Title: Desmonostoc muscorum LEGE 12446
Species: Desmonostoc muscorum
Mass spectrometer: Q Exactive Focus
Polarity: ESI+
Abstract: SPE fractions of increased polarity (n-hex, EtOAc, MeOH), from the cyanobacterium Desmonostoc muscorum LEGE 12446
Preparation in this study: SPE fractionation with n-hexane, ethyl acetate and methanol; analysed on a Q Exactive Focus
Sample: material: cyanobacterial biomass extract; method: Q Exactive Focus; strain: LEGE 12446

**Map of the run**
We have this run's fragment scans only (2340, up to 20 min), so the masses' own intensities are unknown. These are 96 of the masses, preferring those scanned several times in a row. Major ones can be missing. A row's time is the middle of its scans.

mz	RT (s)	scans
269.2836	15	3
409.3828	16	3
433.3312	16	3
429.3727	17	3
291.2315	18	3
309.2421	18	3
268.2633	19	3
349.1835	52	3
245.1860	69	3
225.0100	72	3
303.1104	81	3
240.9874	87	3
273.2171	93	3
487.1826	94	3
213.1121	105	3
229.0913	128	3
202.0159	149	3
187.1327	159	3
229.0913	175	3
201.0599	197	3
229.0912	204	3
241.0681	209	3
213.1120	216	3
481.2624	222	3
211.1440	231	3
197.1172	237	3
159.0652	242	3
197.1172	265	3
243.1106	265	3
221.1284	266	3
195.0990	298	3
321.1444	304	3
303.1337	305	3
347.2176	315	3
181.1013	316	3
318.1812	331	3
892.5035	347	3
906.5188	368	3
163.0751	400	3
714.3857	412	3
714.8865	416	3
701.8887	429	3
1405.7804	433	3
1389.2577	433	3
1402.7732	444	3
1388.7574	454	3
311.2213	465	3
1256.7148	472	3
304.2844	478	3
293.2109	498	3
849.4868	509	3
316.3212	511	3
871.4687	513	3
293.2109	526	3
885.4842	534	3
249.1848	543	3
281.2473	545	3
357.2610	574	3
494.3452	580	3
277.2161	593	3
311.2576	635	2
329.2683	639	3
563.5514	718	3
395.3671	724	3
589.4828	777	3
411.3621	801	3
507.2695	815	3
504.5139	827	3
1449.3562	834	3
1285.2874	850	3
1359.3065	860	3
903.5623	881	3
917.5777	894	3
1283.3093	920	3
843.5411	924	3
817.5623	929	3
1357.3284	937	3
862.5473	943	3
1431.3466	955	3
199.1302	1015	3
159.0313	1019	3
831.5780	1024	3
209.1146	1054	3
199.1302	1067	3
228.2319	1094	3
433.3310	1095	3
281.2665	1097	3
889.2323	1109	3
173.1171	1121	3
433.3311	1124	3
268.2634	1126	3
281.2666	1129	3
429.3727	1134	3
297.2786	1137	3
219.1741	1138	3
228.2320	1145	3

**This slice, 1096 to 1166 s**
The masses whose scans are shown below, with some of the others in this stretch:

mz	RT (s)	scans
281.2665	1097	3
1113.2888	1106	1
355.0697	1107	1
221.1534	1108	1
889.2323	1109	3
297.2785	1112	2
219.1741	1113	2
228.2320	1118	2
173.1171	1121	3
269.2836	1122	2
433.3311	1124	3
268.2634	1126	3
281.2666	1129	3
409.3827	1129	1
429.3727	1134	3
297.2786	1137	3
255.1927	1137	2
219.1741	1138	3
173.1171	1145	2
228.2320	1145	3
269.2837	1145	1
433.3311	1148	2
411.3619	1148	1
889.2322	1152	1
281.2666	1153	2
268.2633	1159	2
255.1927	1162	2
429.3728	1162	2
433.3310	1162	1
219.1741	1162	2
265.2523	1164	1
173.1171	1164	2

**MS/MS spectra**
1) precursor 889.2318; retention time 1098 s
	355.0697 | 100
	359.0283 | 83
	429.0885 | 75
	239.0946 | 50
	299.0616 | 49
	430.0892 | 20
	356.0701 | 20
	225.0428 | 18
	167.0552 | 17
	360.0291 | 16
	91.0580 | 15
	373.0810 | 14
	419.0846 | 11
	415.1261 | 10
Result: Likely siloxane background ion.

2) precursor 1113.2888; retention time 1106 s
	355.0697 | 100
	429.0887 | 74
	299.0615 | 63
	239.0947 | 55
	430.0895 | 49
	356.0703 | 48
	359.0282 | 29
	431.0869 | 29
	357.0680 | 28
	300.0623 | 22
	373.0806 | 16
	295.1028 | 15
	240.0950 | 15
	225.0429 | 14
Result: Likely siloxane background ion.

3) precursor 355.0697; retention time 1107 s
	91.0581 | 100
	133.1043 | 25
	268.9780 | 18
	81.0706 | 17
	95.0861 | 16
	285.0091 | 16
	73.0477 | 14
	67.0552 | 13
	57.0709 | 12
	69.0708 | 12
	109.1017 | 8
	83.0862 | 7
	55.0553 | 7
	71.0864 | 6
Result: Low-mass fragments fit 109.1017 C8H13+, 95.0861 C7H11+, 83.0862 C6H11+, 81.0706 C6H9+, 71.0864 C5H11+, 69.0708 C5H9+. Formula: undetermined. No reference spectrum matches.

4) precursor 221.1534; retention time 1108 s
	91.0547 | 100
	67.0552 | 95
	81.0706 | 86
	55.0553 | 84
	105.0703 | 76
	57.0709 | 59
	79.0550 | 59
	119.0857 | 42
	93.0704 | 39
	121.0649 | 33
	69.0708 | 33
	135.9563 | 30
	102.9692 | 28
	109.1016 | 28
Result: Ion formula C14H21O2+; adduct and structure open.
Peak formulas, by exact mass:
  m/z 55.0553 C4H7+
  m/z 57.0709 C4H9+
  m/z 67.0552 C5H7+
  m/z 69.0708 C5H9+
  m/z 79.0550 C6H7+
  m/z 81.0706 C6H9+
  m/z 91.0547 C7H7+
  m/z 93.0704 C7H9+
  m/z 105.0703 C8H9+
  m/z 109.1016 C8H13+
  m/z 119.0857 C9H11+
  m/z 121.0649 C8H9O+

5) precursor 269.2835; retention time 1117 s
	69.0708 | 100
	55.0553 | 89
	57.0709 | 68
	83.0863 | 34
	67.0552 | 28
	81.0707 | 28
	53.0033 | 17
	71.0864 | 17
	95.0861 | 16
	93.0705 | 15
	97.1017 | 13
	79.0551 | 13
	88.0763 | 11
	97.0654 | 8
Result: Ion C18H37O+, likely [M+H]+ of C18H36O; structure open.
Peak formulas, by exact mass:
  m/z 55.0553 C4H7+
  m/z 57.0709 C4H9+
  m/z 67.0552 C5H7+
  m/z 69.0708 C5H9+
  m/z 71.0864 C5H11+
  m/z 81.0707 C6H9+
  m/z 83.0863 C6H11+
  m/z 95.0861 C7H11+
  m/z 97.1017 C7H13+

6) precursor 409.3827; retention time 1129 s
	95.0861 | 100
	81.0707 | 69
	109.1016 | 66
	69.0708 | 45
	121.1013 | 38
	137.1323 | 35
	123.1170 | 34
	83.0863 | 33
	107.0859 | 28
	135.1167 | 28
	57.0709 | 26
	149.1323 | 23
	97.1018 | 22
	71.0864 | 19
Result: Ion formula C30H49+; adduct and structure open.
Peak formulas, by exact mass:
  m/z 57.0709 C4H9+
  m/z 69.0708 C5H9+
  m/z 71.0864 C5H11+
  m/z 81.0707 C6H9+
  m/z 83.0863 C6H11+
  m/z 95.0861 C7H11+
  m/z 97.1018 C7H13+
  m/z 107.0859 C8H11+
  m/z 109.1016 C8H13+
  m/z 121.1013 C9H13+
  m/z 123.1170 C9H15+
  m/z 135.1167 C10H15+
  m/z 137.1323 C10H17+

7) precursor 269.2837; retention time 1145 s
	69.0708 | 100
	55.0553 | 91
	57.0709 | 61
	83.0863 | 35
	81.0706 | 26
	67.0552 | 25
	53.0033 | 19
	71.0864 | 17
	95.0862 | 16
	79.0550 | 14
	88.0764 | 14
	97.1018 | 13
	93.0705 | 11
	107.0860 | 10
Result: Ion C18H37O+, likely [M+H]+ of C18H36O; structure open.
Peak formulas, by exact mass:
  m/z 55.0553 C4H7+
  m/z 57.0709 C4H9+
  m/z 67.0552 C5H7+
  m/z 69.0708 C5H9+
  m/z 71.0864 C5H11+
  m/z 81.0706 C6H9+
  m/z 83.0863 C6H11+
  m/z 95.0862 C7H11+
  m/z 97.1018 C7H13+

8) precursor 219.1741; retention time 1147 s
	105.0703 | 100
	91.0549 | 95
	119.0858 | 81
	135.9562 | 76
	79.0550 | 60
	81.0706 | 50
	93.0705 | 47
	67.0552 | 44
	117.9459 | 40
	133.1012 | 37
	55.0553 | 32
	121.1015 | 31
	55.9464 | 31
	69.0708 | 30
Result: Ion formula C15H23O+; adduct and structure open. Possibly formed in the source.
Peak formulas, by exact mass:
  m/z 55.0553 C4H7+
  m/z 67.0552 C5H7+
  m/z 69.0708 C5H9+
  m/z 79.0550 C6H7+
  m/z 81.0706 C6H9+
  m/z 91.0549 C7H7+
  m/z 93.0705 C7H9+
  m/z 105.0703 C8H9+
  m/z 119.0858 C9H11+
  m/z 121.1015 C9H13+ loss of C6H10O
  m/z 133.1012 C10H13+ loss of C5H10O

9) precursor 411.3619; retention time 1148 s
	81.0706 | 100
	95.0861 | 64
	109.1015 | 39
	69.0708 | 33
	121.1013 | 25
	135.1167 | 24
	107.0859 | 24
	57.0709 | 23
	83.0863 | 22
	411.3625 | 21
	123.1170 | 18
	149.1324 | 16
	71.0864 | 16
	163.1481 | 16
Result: Ion C29H47O+, likely [M+H]+ of C29H46O; structure open.
Chance of each structure:
  0.17 Stigmasta-3,5-dien-7-one, CCC(CCC(C)C1CCC2C3C(=O)C=C4C=CCCC4(C)C3CCC12C)C(C)C as [M+H]+
  0.06 CCC(CCC(C)C1CCC2C3C(=O)C=C4CC(O)CCC4(C)C3CCC12C)C(C)C as [M+H-H2O]+
  0.04 Stigmasta-4,6-dien-3-one, CCC(CCC(C)C1CCC2C3C=CC4=CC(=O)CCC4(C)C3CCC12C)C(C)C as [M+H]+
  0.73 other
Peak formulas, by exact mass:
  m/z 57.0709 C4H9+
  m/z 69.0708 C5H9+
  m/z 71.0864 C5H11+
  m/z 81.0706 C6H9+
  m/z 83.0863 C6H11+
  m/z 95.0861 C7H11+
  m/z 107.0859 C8H11+
  m/z 109.1015 C8H13+
  m/z 121.1013 C9H13+
  m/z 123.1170 C9H15+
  m/z 135.1167 C10H15+
  m/z 149.1324 C11H17+
  m/z 163.1481 C12H19+
  m/z 411.3625 C29H47O+ (precursor)

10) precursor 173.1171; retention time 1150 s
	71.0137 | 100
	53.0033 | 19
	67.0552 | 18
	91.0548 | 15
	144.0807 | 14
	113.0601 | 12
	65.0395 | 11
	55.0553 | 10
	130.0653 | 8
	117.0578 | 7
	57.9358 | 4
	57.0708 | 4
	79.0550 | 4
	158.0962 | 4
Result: Ion C9H17O3+, likely [M+H]+ of C9H16O3; structure open.
Peak formulas, by exact mass:
  m/z 53.0033 C3HO+
  m/z 55.0553 C4H7+
  m/z 57.0708 C4H9+
  m/z 65.0395 C5H5+
  m/z 67.0552 C5H7+
  m/z 71.0137 C3H3O2+
  m/z 79.0550 C6H7+
  m/z 91.0548 C7H7+
  m/z 113.0601 C6H9O2+ loss of C3H8O

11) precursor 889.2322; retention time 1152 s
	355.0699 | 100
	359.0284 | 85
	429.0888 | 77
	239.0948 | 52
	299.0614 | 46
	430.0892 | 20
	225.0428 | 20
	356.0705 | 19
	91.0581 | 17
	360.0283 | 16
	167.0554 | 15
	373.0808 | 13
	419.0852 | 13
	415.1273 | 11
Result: Likely siloxane background ion.

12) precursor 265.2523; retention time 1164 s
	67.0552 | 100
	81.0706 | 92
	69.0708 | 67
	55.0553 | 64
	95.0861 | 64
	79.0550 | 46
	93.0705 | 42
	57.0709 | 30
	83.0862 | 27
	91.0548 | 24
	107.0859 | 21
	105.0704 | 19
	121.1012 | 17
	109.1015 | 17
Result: Ion formula C18H33O+; adduct and structure open.
Peak formulas, by exact mass:
  m/z 55.0553 C4H7+
  m/z 57.0709 C4H9+
  m/z 67.0552 C5H7+
  m/z 69.0708 C5H9+
  m/z 79.0550 C6H7+
  m/z 81.0706 C6H9+
  m/z 83.0862 C6H11+
  m/z 91.0548 C7H7+
  m/z 93.0705 C7H9+
  m/z 95.0861 C7H11+
  m/z 105.0704 C8H9+
  m/z 107.0859 C8H11+
  m/z 109.1015 C8H13+
  m/z 121.1012 C9H13+

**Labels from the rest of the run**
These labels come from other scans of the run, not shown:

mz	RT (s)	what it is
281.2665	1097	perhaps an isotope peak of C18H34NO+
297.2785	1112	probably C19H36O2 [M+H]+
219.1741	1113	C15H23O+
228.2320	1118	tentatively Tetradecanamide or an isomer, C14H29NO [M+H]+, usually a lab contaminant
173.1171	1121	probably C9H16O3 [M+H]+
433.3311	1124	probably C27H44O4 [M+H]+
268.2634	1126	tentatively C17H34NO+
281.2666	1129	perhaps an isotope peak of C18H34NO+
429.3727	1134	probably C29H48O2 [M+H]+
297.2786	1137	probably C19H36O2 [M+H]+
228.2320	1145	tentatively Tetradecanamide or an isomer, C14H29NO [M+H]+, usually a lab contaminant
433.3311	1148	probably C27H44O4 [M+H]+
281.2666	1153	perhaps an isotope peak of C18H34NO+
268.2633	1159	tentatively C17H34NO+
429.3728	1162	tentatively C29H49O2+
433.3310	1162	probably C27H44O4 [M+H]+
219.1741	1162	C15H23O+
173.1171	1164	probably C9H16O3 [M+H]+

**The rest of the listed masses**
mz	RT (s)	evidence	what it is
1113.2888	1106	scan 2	probably a siloxane background ion
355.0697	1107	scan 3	unknown
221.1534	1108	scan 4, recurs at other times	C14H21O2+ (perhaps background, or a peak's tail)
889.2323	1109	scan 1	probably a siloxane background ion
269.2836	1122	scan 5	probably C18H36O [M+H]+
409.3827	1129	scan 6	C30H49+
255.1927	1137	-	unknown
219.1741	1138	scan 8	C15H23O+
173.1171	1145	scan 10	probably C9H16O3 [M+H]+
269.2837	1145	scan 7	probably C18H36O [M+H]+
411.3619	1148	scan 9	probably C29H46O [M+H]+
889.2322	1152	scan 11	probably a siloxane background ion
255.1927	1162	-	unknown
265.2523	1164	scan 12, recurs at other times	C18H33O+ (perhaps background, or a peak's tail)